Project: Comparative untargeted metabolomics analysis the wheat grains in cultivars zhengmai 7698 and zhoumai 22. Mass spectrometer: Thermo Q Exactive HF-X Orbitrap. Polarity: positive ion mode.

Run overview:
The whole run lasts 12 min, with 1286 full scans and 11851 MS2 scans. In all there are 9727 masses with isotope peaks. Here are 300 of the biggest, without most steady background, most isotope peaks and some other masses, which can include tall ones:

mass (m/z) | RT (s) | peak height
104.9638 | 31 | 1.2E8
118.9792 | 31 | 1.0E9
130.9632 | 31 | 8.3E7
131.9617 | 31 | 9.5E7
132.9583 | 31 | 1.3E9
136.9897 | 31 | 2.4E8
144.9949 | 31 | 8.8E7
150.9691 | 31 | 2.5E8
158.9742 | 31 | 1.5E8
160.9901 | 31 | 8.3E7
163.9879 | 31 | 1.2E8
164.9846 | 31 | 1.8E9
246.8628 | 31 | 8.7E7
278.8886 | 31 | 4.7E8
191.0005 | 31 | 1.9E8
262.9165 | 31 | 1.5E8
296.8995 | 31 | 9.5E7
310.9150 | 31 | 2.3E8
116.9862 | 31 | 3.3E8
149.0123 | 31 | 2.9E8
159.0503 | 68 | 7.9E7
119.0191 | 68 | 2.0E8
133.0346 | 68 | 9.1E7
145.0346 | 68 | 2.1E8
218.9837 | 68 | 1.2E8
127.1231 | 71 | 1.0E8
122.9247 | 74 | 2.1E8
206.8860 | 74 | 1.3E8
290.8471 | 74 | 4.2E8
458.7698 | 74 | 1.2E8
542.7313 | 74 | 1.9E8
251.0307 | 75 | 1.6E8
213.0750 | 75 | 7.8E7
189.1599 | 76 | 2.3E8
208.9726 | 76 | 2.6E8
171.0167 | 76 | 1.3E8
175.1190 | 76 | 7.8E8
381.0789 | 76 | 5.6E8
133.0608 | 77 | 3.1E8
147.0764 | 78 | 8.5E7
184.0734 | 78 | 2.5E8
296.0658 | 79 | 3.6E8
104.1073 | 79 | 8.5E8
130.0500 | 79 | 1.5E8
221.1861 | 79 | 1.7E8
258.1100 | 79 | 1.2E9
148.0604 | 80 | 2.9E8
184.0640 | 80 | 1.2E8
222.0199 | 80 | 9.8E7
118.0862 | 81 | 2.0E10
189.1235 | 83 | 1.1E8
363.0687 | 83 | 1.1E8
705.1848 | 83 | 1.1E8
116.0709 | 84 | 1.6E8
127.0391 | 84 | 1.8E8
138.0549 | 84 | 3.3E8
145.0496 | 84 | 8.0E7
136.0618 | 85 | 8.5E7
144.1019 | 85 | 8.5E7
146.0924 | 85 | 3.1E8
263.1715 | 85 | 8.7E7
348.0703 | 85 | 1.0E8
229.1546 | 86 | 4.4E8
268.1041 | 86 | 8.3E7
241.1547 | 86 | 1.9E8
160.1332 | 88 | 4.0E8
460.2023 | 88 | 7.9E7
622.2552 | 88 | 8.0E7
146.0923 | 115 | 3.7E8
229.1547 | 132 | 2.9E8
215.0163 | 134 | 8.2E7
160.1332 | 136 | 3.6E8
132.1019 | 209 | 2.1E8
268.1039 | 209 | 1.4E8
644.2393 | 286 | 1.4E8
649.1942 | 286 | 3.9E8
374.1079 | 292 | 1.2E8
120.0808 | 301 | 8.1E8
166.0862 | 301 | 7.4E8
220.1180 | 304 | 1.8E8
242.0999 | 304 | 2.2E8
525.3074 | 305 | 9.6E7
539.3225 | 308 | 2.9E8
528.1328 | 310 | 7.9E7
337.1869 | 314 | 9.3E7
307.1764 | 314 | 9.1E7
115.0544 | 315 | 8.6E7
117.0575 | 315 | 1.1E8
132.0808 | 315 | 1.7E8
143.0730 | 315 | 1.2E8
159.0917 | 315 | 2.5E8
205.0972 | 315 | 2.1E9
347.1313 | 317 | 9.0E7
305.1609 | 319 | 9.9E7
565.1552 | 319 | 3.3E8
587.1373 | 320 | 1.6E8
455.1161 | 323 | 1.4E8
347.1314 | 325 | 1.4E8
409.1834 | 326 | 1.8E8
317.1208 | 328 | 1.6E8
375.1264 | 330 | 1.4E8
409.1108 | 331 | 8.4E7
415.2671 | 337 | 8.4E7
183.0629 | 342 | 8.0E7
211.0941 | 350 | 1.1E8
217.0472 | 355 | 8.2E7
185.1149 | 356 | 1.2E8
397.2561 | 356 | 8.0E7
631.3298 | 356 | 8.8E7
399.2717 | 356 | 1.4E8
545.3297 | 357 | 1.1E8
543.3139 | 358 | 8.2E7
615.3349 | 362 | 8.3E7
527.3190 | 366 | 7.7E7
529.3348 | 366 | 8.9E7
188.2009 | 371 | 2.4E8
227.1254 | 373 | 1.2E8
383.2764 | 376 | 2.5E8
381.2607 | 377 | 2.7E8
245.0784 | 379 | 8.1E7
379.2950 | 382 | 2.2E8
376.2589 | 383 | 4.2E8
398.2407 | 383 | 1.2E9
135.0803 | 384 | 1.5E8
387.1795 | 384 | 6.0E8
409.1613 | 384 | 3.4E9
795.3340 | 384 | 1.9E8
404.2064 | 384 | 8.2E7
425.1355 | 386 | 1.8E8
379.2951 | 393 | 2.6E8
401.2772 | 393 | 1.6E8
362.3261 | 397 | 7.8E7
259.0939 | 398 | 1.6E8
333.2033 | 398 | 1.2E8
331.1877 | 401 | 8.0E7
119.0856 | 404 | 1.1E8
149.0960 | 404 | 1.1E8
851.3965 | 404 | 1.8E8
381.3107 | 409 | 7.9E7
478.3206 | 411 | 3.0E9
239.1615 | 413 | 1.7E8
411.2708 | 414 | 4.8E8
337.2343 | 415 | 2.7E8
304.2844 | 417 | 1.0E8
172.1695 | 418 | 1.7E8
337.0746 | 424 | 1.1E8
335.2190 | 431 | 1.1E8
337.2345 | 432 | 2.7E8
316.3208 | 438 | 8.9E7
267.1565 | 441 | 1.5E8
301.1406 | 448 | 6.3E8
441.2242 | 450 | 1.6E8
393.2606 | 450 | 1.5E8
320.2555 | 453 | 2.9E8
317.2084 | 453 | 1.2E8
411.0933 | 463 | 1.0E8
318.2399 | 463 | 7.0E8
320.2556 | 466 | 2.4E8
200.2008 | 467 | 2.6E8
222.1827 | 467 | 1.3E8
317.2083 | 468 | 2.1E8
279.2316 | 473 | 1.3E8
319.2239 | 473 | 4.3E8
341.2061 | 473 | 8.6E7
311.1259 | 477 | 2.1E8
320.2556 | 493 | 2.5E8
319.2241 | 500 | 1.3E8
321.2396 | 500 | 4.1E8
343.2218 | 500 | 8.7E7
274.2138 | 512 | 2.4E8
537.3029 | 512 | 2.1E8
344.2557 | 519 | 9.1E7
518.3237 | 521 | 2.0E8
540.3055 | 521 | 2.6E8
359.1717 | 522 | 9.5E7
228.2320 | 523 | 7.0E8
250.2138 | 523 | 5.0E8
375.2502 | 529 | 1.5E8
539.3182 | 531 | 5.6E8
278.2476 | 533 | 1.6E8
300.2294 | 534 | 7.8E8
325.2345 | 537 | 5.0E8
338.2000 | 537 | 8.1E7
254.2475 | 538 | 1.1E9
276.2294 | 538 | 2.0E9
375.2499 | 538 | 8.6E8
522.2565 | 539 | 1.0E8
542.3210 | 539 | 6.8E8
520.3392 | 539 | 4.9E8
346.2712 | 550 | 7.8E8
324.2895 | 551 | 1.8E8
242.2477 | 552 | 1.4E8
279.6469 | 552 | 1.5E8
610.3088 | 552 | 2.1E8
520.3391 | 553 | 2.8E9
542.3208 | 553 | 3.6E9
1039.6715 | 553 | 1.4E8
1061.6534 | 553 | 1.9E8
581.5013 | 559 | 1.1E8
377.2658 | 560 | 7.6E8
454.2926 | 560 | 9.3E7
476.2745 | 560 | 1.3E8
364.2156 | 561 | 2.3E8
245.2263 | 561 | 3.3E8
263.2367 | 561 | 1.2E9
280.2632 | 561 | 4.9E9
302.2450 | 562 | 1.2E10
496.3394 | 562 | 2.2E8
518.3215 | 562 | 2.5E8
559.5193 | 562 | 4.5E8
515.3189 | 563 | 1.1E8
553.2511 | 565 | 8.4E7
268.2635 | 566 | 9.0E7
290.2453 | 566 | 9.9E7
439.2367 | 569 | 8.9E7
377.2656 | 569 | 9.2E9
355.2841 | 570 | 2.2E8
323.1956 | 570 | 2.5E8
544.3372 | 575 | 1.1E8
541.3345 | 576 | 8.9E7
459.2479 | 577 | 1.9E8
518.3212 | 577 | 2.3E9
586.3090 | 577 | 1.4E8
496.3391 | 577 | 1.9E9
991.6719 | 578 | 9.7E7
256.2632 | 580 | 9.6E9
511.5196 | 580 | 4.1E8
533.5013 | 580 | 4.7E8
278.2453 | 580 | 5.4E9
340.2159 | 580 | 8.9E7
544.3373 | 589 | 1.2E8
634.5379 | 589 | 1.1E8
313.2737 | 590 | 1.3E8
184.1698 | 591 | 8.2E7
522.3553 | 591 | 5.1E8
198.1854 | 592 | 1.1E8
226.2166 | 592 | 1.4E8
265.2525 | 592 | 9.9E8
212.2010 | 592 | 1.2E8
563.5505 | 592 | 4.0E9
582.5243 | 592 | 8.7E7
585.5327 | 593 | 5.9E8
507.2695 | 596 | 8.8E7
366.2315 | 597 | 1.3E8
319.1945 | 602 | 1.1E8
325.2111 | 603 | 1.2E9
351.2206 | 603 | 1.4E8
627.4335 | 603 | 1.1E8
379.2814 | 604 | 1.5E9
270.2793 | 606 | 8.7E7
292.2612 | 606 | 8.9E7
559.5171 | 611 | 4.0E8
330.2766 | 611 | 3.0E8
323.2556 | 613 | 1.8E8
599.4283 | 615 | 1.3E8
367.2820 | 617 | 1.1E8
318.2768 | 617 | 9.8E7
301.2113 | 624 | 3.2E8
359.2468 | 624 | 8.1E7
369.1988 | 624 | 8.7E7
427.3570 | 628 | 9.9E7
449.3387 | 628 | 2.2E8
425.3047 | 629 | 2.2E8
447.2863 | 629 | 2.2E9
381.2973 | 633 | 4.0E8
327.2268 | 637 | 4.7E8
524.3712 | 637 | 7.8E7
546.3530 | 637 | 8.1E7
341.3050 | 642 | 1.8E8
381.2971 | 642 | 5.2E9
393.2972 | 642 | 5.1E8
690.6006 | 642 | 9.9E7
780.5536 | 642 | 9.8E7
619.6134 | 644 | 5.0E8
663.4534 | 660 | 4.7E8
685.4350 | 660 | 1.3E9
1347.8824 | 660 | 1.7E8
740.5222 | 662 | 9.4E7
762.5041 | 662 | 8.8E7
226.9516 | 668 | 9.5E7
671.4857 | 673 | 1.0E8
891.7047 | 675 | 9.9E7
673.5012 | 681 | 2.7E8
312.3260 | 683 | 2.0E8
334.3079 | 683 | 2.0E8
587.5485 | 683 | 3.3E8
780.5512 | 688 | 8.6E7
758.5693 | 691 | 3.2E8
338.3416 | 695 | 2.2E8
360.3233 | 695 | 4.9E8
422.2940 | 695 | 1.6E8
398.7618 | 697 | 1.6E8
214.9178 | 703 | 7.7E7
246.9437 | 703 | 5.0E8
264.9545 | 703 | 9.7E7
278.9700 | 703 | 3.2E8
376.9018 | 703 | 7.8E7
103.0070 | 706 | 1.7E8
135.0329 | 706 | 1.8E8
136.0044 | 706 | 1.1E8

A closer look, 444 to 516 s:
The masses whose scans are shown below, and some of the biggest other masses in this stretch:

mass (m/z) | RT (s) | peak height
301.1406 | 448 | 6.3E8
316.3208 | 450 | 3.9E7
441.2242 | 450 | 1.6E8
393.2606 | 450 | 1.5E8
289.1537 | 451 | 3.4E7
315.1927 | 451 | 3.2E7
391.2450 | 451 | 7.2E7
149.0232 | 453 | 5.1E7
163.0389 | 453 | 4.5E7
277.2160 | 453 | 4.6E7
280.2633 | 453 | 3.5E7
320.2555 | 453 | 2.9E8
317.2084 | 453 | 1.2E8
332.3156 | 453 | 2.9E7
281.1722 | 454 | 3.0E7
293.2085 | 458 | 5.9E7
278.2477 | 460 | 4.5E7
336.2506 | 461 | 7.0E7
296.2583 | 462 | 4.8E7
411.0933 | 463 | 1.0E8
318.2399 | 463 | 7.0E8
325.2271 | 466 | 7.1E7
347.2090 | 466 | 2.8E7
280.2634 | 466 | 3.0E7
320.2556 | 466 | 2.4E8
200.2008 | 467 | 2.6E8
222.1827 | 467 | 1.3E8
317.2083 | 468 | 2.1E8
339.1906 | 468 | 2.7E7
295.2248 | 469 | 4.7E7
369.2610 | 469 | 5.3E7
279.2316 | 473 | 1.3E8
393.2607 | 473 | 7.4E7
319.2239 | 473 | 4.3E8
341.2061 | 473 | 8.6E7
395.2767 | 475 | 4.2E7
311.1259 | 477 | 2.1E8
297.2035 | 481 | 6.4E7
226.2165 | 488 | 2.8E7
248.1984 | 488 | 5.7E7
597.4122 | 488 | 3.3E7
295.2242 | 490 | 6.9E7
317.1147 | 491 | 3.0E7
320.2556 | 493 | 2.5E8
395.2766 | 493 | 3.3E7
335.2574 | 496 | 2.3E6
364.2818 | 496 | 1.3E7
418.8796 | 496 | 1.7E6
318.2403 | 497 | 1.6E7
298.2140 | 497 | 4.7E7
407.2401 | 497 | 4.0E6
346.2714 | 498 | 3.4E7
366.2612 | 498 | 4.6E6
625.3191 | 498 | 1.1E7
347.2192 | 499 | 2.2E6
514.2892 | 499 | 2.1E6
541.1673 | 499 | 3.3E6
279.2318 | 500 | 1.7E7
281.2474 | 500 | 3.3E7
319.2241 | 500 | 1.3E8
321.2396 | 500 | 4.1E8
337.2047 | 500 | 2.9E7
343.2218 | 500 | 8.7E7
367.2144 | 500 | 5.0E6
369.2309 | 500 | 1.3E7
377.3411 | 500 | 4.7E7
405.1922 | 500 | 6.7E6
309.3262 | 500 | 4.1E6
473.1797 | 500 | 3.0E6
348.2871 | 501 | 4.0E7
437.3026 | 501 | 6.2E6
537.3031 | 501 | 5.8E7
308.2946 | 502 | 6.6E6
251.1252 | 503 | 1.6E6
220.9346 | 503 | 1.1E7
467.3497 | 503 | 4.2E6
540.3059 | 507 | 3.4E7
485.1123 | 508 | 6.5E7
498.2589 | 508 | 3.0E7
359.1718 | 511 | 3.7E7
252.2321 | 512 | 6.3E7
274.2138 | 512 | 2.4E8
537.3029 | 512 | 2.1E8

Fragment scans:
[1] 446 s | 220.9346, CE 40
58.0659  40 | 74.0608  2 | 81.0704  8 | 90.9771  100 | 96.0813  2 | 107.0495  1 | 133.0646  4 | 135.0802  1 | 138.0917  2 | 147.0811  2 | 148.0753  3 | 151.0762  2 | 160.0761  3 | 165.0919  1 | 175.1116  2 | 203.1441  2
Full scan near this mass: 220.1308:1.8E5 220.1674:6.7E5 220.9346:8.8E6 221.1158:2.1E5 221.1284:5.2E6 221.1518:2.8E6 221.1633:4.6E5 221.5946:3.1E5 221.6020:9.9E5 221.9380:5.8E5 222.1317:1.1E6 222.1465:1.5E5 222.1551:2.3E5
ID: No annotation. The spectrum may be mixed.

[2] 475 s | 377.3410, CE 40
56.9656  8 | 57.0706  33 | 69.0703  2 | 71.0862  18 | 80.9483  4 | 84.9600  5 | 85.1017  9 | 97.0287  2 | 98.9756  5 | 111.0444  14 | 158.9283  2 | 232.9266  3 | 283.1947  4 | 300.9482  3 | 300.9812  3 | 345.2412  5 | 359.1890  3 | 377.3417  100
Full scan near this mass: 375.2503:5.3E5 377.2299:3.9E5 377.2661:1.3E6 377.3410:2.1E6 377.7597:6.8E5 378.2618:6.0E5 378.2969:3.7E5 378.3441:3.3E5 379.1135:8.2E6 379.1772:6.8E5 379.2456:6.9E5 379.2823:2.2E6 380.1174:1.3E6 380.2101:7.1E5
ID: Likely formula C25H44O2 ([M+H]+, ion C25H45O2+). Confidence 0.76. The spectrum may be mixed.
Fragment ions:
- 57.0706: C4H9+
- 69.0703: C5H9+
- 71.0862: C5H11+
- 85.1017: C6H13+
- 97.0287: C5H5O2+
- 111.0444: C6H7O2+
- 377.3417: C25H45O2+ precursor

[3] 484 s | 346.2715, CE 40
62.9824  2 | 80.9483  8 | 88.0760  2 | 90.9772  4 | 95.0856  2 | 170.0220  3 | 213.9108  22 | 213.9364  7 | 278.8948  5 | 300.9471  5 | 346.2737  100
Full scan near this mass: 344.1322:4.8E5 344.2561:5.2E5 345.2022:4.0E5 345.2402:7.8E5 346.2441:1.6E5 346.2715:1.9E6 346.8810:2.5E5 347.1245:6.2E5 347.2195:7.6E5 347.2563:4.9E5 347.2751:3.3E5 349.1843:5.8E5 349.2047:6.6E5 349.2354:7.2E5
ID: Best ion formula, uncertain: C20H37NNaO2+. This ion alone may not settle the call.

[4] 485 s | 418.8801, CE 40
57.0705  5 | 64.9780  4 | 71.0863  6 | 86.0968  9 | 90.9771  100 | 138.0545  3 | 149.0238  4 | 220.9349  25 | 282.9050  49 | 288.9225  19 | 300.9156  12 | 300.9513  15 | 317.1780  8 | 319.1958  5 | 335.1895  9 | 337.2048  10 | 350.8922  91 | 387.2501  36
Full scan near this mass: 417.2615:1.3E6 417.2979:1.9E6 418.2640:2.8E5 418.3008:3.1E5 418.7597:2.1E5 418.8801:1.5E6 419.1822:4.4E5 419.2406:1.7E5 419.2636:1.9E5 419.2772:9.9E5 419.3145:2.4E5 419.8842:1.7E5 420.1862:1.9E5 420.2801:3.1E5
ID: Likely inorganic or metal-containing ion. Confidence 0.80. The spectrum may be mixed.

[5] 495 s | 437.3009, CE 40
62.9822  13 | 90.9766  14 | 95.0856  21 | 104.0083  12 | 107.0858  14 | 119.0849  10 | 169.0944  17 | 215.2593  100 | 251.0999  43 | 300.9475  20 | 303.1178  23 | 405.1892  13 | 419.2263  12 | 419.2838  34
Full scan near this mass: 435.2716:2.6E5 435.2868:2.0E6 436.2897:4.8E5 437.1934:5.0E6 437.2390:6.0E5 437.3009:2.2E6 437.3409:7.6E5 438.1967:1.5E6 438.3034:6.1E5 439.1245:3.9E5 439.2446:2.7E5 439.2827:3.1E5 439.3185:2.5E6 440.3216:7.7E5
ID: Low-mass fragments fit 107.0858 C8H11+, 95.0856 C7H11+. The spectrum may be mixed.

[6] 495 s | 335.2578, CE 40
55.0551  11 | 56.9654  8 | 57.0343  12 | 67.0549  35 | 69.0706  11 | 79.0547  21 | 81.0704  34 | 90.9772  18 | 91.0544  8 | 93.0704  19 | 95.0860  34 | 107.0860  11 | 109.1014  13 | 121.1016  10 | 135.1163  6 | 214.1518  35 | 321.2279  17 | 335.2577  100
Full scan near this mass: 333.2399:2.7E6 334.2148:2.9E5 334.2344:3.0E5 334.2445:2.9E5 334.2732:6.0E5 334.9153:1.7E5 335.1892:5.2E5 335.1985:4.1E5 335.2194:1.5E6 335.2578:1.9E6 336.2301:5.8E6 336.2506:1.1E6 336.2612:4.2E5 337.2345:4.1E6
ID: Tentatively the lipid MG 18:3 (C21H36O4, [M+H-H2O]+). A better scan would help confirm this. Confidence 0.56. The spectrum may be mixed.
Fragment ions:
- 55.0551: C4H7+
- 57.0343: C3H5O+
- 67.0549: C5H7+
- 69.0706: C5H9+
- 79.0547: C6H7+
- 81.0704: C6H9+
- 91.0544: C7H7+
- 93.0704: C7H9+
- 95.0860: C7H11+
- 107.0860: C8H11+
- 109.1014: C8H13+
- 121.1016: C9H13+
- 135.1163: C10H15+
- 335.2577: C21H35O3+ precursor

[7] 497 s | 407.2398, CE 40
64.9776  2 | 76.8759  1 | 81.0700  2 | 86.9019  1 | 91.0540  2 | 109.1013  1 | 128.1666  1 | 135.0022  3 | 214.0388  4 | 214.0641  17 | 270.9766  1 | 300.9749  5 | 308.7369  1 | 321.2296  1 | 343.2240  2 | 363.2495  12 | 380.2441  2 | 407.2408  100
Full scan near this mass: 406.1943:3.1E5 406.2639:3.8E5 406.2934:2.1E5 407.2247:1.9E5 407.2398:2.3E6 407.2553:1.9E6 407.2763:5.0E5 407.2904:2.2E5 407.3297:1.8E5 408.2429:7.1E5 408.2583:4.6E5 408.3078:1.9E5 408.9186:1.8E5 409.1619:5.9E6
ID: Low-mass fragments fit 109.1013 C8H13+, 91.0540 C7H7+, 81.0700 C6H9+. The spectrum may be mixed.

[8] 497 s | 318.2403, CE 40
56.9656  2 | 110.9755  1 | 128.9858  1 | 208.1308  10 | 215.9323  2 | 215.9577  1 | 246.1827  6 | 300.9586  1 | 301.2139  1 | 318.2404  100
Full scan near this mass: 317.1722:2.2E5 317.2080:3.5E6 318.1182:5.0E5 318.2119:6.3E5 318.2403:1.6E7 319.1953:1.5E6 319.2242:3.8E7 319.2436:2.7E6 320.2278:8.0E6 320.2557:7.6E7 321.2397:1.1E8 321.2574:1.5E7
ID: Formula candidates: C18H33NNaO2+, score 0.09.

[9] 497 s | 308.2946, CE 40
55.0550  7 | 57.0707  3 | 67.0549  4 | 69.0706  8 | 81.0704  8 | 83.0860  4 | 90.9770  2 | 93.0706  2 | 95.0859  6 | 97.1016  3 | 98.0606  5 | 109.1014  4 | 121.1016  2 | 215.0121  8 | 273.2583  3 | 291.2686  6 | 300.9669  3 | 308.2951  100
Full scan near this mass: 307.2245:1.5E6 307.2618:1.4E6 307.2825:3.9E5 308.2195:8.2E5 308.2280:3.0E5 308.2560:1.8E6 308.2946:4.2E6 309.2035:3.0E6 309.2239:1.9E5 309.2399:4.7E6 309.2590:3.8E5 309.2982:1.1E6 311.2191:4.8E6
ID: Best ion formula, uncertain: C20H38NO+. Confidence 0.61.
Fragment ions:
- 55.0550: C4H7+
- 57.0707: C4H9+
- 67.0549: C5H7+
- 69.0706: C5H9+
- 81.0704: C6H9+
- 83.0860: C6H11+
- 93.0706: C7H9+
- 95.0859: C7H11+
- 97.1016: C7H13+
- 98.0606: C5H8NO+
- 109.1014: C8H13+
- 121.1016: C9H13+
- 273.2583: C20H33+
- 291.2686: C20H35O+
- 308.2951: C20H38NO+ precursor

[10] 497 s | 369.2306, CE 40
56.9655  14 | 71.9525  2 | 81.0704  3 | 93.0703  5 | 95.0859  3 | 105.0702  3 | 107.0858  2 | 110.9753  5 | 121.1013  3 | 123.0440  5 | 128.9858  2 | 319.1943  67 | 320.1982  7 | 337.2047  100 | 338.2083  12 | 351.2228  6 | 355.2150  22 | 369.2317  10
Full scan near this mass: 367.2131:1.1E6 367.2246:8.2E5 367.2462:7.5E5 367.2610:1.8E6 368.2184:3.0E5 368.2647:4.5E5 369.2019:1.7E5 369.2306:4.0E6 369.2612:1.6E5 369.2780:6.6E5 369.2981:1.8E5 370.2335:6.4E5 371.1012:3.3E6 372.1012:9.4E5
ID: Losses from the precursor: CH4O to 337.2047. Formula candidates: C17H37O6S+, score 0.11.

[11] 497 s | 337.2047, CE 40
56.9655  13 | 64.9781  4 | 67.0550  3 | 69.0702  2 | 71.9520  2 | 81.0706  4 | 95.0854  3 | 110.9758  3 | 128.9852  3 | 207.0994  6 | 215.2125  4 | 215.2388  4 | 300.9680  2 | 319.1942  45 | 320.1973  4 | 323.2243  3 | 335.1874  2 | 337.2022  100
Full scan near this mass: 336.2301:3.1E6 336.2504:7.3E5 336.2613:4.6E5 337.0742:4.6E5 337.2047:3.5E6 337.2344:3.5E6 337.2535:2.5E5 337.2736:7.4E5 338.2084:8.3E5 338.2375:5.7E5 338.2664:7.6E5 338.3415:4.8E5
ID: Losses from the precursor: H2O to 319.1942. Low-mass fragments fit 95.0854 C7H11+, 81.0706 C6H9+, 67.0550 C5H7+. Formula candidates: C19H30ClN2O+, score 0.12. The spectrum may be mixed.

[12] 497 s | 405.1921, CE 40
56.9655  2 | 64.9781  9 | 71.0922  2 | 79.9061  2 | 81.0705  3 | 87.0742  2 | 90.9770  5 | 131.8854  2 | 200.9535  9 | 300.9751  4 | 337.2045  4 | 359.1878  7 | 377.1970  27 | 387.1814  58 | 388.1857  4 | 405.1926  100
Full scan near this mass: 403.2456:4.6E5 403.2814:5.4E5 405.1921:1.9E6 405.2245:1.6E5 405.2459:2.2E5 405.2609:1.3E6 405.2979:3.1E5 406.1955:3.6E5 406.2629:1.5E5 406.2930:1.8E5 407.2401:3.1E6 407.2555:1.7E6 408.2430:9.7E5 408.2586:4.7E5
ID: Formula candidates: C23H25N4O3+, score 0.63. Top candidate: [M+H]+ of C23H24N4O3. Under C23H25N4O3+: assigned ions: 387.1814 C23H23N4O2+, 377.1970 C22H25N4O2+, 359.1878 C22H23N4O+, 81.0705 C6H9+. The spectrum may be mixed.

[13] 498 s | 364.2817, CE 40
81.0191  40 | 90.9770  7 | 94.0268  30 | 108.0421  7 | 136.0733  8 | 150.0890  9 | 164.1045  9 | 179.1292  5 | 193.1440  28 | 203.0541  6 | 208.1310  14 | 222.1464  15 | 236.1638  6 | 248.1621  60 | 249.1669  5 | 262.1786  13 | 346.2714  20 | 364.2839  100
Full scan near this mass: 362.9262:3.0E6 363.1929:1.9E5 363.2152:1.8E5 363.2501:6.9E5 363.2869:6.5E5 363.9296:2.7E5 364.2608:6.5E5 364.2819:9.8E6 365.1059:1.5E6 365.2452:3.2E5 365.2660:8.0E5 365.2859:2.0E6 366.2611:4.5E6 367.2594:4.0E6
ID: Losses from the precursor: H2O to 346.2714. Formula candidates: C20H39NNaO3+, score 0.11.

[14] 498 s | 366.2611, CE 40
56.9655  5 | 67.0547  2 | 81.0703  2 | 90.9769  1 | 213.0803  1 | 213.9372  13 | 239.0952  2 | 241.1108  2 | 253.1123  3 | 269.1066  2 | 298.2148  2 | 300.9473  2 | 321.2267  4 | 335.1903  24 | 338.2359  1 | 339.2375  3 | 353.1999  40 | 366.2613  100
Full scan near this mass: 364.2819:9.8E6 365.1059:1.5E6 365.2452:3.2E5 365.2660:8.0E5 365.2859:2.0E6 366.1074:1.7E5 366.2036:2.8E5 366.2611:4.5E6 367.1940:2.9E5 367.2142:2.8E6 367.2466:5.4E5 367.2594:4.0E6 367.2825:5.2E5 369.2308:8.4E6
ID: Best ion formula, uncertain: C19H37NNaO4+. This ion alone may not settle the call.

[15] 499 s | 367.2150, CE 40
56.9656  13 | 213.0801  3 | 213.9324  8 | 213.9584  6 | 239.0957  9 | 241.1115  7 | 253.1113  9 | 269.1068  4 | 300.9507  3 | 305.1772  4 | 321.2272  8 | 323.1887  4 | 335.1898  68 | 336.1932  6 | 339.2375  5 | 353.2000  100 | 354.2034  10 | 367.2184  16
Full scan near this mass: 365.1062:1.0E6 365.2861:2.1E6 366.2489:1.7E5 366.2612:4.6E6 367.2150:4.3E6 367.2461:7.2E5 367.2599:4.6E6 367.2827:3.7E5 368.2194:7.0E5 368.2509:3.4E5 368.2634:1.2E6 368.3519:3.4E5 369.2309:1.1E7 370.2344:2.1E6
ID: Losses from the precursor: CH4O to 335.1898. Formula candidates: C17H35O6S+, score 0.38. The spectrum may be mixed.

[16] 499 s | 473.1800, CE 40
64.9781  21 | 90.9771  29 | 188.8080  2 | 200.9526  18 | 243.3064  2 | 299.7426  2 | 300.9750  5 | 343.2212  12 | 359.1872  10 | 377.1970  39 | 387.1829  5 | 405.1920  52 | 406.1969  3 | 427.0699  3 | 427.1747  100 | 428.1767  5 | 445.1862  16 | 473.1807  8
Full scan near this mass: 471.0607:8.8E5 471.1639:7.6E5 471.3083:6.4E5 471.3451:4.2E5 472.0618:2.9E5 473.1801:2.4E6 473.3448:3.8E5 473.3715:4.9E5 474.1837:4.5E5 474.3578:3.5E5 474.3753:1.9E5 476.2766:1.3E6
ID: Losses from the precursor: CO to 445.1862, CH2O2 to 427.1747.

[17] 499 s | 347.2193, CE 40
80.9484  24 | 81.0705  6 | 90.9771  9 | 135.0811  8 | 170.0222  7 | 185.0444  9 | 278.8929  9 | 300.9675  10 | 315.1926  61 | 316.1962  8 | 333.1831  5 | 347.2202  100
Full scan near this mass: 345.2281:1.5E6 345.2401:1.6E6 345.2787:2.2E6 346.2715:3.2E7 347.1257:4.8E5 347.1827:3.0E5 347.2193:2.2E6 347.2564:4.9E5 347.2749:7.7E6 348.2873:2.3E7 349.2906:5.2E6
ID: Composition C19H32NaO4+; not identified further. This ion alone may not settle the call. The spectrum may be mixed.

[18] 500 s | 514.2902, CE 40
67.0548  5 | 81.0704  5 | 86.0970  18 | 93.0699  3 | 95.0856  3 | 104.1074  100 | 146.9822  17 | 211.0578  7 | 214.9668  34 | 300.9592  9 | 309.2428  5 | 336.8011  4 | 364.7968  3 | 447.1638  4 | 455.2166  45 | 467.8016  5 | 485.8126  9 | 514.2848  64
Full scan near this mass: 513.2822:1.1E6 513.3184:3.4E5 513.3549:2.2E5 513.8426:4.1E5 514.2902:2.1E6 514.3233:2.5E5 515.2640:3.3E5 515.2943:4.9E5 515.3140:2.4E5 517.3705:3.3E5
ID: Losses from the precursor: C3H9N to 455.2166. Low-mass fragments fit 104.1074 C5H14NO+, 86.0970 C5H12N+, 67.0548 C5H7+.

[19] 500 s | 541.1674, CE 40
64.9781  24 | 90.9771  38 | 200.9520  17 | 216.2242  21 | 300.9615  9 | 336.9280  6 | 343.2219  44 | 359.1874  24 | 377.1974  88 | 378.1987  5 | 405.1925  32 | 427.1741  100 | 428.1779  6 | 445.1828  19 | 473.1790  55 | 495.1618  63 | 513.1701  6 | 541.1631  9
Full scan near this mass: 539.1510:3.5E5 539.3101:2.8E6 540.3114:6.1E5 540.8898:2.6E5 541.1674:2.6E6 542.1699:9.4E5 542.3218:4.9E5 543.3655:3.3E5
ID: Losses from the precursor: CH2O2 to 495.1618. Formula candidates: C24H33N2O8S2+, score 0.23.

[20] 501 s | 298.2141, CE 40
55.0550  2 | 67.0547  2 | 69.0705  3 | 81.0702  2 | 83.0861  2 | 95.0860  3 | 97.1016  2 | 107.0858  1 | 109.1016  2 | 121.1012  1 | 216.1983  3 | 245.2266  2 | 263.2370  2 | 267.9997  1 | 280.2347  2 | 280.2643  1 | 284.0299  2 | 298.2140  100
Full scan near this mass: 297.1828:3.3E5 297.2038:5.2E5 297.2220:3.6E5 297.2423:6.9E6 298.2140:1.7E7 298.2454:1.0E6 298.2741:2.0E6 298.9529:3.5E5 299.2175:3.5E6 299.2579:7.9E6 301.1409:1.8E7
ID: Likely formula C18H29NO ([M+Na]+, ion C18H29NNaO+). This ion alone may not settle the call. Confidence 0.74.
Fragment ions:
- 55.0550: C4H7+
- 67.0547: C5H7+
- 69.0705: C5H9+
- 81.0702: C6H9+
- 83.0861: C6H11+
- 95.0860: C7H11+
- 97.1016: C7H13+
- 107.0858: C8H11+
- 109.1016: C8H13+
- 121.1012: C9H13+
- 245.2266: C18H29+
- 298.2140: C18H29NNaO+ precursor

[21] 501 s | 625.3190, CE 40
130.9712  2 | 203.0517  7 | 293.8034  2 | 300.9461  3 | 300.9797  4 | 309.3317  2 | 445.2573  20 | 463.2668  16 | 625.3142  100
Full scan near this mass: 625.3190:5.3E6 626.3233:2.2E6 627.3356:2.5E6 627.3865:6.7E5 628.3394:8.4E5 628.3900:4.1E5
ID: Losses from the precursor: C6H10O5 to 463.2668, C6H12O6 to 445.2573.

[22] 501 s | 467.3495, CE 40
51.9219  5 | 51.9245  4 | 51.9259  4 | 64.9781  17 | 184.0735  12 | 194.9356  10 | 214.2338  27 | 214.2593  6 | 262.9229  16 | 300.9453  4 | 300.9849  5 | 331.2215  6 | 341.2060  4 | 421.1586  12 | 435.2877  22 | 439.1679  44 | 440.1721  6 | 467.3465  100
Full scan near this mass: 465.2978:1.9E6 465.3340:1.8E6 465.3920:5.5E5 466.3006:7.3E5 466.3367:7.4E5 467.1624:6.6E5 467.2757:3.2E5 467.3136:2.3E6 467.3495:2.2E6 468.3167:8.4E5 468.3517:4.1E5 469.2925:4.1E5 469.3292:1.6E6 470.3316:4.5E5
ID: No confident match or formula. The spectrum may be mixed.

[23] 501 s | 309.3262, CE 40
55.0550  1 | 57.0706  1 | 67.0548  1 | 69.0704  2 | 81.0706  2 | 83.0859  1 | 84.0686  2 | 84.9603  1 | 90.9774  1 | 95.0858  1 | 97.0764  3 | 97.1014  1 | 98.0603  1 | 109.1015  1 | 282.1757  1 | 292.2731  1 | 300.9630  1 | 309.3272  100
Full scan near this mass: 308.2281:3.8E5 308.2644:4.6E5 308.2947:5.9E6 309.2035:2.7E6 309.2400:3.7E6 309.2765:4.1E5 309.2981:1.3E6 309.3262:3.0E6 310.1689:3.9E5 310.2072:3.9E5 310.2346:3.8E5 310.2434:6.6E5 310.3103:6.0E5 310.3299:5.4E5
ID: Likely formula C20H40N2 ([M+H]+, ion C20H41N2+). Confidence 0.89. The spectrum may be mixed.
Chance of each structure for C20H40N2 [M+H]+:
- 2-heptadecyl-4,5-dihydro-1H-imidazole, CCCCCCCCCCCCCCCCCC1=NCCN1: 0.28
- 2-(15-methylhexadecyl)-4,5-dihydro-1H-imidazole, CC(C)CCCCCCCCCCCCCCC1=NCCN1: 0.08
- none of these: 0.64
Fragment ions:
- 55.0550: C4H7+
- 57.0706: C4H9+
- 67.0548: C5H7+
- 69.0704: C5H9+
- 81.0706: C6H9+
- 83.0859: C6H11+
- 95.0858: C7H11+
- 97.0764: C5H9N2+
- 97.1014: C7H13+
- 109.1015: C8H13+
- 309.3272: C20H41N2+ precursor

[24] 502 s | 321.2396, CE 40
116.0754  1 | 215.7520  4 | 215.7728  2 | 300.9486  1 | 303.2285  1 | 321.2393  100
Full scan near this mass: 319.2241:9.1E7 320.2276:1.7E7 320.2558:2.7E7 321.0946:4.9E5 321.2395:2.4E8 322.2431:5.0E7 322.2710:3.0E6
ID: Composition C18H34NaO3+; not identified further. This ion alone may not settle the call.

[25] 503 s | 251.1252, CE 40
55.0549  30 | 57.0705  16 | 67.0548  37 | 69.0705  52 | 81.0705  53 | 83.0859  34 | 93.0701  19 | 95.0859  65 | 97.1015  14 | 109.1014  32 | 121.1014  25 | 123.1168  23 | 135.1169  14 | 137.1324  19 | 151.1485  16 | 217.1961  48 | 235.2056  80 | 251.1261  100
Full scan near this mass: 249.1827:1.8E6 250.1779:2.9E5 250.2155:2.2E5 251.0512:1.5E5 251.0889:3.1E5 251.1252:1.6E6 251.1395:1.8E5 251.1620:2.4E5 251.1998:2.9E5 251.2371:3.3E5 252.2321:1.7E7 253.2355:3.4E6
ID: Composition C12H20NaO4+; not identified further. Confidence 0.96. Likely class: Fatty Acyls.
Fragment ions:
- 55.0549: C4H7+
- 57.0705: C4H9+
- 67.0548: C5H7+
- 69.0705: C5H9+
- 81.0705: C6H9+
- 83.0859: C6H11+
- 93.0701: C7H9+
- 95.0859: C7H11+
- 97.1015: C7H13+
- 109.1014: C8H13+
- 121.1014: C9H13+
- 123.1168: C9H15+
- 135.1169: C10H15+
- 137.1324: C10H17+
- 251.1261: C12H20NaO4+ precursor

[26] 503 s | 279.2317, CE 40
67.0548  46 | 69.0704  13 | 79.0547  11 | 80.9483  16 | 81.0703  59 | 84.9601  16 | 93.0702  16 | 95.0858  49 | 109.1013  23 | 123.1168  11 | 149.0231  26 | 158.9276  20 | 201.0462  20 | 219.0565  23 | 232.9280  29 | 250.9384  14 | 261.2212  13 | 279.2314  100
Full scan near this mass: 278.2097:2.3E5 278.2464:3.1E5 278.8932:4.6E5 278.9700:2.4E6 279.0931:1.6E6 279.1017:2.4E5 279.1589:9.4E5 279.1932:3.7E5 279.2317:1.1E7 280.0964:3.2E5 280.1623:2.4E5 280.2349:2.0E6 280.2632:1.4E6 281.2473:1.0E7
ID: Composition C18H31O2+; not identified further. Confidence 1.00.
Fragment ions:
- 67.0548: C5H7+
- 69.0704: C5H9+
- 79.0547: C6H7+
- 81.0703: C6H9+
- 93.0702: C7H9+
- 95.0858: C7H11+
- 109.1013: C8H13+
- 123.1168: C9H15+
- 261.2212: C18H29O+
- 279.2314: C18H31O2+ precursor

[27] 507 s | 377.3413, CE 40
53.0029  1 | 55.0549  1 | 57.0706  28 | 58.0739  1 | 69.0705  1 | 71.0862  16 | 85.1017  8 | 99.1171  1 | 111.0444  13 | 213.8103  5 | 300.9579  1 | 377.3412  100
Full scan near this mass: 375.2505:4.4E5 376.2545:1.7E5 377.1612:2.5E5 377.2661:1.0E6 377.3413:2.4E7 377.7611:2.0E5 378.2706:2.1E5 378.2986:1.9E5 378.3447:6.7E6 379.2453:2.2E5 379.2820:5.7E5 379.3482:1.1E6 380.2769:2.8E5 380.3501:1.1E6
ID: Composition C25H45O2+; not identified further. Confidence 1.00.
Fragment ions:
- 57.0706: C4H9+
- 71.0862: C5H11+
- 85.1017: C6H13+
- 111.0444: C6H7O2+
- 377.3412: C25H45O2+ precursor

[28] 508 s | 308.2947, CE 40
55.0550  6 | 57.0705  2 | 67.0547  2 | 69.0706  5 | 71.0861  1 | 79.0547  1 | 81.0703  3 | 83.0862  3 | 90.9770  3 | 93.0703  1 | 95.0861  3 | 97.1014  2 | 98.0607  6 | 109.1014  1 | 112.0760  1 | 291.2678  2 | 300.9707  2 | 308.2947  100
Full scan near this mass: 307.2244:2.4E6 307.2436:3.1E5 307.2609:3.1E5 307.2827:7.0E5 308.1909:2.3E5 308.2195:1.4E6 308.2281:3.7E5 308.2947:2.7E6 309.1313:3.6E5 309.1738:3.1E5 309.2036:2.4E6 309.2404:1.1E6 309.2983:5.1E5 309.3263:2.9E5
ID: Composition C20H38NO+; not identified further. Confidence 0.99.
Fragment ions:
- 55.0550: C4H7+
- 57.0705: C4H9+
- 67.0547: C5H7+
- 69.0706: C5H9+
- 71.0861: C5H11+
- 79.0547: C6H7+
- 81.0703: C6H9+
- 83.0862: C6H11+
- 93.0703: C7H9+
- 95.0861: C7H11+
- 97.1014: C7H13+
- 98.0607: C5H8NO+
- 109.1014: C8H13+
- 112.0760: C6H10NO+
- 308.2947: C20H38NO+ precursor

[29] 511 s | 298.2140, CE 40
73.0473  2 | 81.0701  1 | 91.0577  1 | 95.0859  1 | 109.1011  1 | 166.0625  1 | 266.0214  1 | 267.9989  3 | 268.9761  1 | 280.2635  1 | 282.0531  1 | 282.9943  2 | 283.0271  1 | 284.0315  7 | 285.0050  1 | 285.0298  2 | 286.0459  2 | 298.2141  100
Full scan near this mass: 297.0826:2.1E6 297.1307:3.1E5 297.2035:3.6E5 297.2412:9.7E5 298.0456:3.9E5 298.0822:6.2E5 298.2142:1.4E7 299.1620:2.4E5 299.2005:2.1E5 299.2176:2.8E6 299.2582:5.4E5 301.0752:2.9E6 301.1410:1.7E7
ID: Composition C18H29NNaO+; not identified further. This ion alone may not settle the call.

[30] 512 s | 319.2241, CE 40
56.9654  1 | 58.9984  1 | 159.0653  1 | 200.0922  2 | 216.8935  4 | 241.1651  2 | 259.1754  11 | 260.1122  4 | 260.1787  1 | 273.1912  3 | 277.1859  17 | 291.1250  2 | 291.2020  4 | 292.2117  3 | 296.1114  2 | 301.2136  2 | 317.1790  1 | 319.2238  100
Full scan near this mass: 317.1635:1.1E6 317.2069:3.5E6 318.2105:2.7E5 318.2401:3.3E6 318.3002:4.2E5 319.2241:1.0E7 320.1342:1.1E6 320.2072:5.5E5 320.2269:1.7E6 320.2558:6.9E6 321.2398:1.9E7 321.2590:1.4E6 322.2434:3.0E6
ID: Composition C18H32NaO3+; not identified further. May be an in-source fragment.

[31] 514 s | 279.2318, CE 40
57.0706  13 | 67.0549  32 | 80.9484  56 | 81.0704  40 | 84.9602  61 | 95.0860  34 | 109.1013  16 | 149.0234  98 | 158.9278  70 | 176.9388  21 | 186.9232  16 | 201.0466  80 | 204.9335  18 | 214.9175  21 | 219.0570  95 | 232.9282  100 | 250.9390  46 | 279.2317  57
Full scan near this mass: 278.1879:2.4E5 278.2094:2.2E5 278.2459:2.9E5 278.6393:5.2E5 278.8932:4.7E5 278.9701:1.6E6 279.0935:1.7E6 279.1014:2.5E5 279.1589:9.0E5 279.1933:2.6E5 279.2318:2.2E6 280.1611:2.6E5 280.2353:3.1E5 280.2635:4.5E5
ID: Best ion formula, uncertain: C18H31O2+. Much of the strong signal is not assigned to this ion. The spectrum may be mixed.

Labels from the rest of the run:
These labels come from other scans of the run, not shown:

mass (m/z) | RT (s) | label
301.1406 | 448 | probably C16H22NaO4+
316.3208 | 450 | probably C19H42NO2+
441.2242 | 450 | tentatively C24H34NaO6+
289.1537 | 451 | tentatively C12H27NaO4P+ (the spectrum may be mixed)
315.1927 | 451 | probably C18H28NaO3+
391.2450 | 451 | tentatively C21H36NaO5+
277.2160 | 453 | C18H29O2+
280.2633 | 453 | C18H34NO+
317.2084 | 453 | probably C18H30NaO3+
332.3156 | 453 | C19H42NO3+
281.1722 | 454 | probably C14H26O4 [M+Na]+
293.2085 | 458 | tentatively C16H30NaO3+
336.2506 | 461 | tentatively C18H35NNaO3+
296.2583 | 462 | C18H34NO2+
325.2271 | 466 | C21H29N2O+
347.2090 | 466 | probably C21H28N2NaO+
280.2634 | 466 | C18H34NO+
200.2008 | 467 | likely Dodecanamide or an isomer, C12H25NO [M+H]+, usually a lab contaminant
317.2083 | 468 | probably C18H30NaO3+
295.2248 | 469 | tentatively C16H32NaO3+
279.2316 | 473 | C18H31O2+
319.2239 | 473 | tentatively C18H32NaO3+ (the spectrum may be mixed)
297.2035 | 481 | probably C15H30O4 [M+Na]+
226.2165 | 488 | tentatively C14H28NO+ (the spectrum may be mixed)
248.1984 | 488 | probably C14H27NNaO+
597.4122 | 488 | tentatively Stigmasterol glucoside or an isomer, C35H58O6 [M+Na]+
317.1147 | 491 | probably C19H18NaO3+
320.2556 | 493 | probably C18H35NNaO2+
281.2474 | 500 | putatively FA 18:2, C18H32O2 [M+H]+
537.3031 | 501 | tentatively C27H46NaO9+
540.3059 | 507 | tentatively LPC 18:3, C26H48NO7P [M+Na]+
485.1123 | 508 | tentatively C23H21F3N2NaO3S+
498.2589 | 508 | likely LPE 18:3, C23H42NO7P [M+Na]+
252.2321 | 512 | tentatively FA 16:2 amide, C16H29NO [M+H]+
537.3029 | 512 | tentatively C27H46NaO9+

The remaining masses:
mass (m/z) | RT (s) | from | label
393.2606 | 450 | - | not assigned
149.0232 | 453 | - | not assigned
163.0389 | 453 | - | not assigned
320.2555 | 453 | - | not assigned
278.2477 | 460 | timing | probably [M+H-H2O]+ of the molecule that gives 296.2583 (C18H33NO2)
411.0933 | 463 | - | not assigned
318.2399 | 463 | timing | probably [M+Na]+ of the molecule that gives 296.2583 (C18H33NO2)
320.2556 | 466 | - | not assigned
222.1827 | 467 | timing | probably [M+Na]+ of the molecule that gives 200.2008 (likely Dodecanamide or an isomer), usually a lab contaminant
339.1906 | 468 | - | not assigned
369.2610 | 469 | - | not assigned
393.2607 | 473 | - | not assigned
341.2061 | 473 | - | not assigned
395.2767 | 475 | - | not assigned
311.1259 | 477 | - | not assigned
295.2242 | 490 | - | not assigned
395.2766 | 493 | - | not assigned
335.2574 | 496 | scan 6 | tentatively MG 18:3, C21H36O4 [M+H-H2O]+ (the spectrum may be mixed)
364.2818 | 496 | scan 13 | not assigned
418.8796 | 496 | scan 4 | probably an inorganic or metal-containing ion
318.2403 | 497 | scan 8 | not assigned
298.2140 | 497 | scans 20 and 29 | probably C18H29NO [M+Na]+
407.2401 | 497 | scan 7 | not assigned
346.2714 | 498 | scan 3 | tentatively C20H37NNaO2+
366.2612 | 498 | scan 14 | tentatively C19H37NNaO4+
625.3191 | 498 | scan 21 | not assigned
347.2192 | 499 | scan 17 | probably C19H32NaO4+ (the spectrum may be mixed)
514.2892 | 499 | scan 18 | not assigned
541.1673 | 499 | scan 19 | not assigned
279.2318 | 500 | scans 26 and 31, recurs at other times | C18H31O2+ (perhaps background, or a peak's tail)
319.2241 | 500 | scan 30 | probably C18H32NaO3+
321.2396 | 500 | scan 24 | probably C18H34NaO3+
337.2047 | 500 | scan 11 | not assigned
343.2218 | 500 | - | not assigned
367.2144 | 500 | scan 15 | not assigned
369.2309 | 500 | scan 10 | not assigned
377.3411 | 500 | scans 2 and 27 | probably C25H44O2 [M+H]+ (the spectrum may be mixed)
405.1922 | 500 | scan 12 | not assigned
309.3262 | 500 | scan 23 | probably C20H40N2 [M+H]+ (the spectrum may be mixed)
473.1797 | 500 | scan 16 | not assigned
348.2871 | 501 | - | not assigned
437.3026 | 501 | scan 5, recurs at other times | not assigned (perhaps background, or a peak's tail)
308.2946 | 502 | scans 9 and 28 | tentatively C20H38NO+
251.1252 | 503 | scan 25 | C12H20NaO4+
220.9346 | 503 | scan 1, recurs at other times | not assigned (perhaps background, or a peak's tail)
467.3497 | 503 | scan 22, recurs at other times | not assigned (perhaps background, or a peak's tail)
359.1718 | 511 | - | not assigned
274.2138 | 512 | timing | probably [M+Na]+ of the molecule that gives 252.2321 (tentatively FA 16:2 amide)

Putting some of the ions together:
- At 462 s, 3 masses probably come from one molecule, C18H33NO2: 296.2583 [M+H]+, 318.2399 [M+Na]+ and 278.2477 [M+H-H2O]+.
- At 467 s, 2 masses probably come from one molecule, likely Dodecanamide or an isomer (C12H25NO), usually a lab contaminant: 200.2008 [M+H]+ and 222.1827 [M+Na]+.
- At 512 s, 2 masses probably come from one molecule, tentatively FA 16:2 amide (C16H29NO): 252.2321 [M+H]+ and 274.2138 [M+Na]+.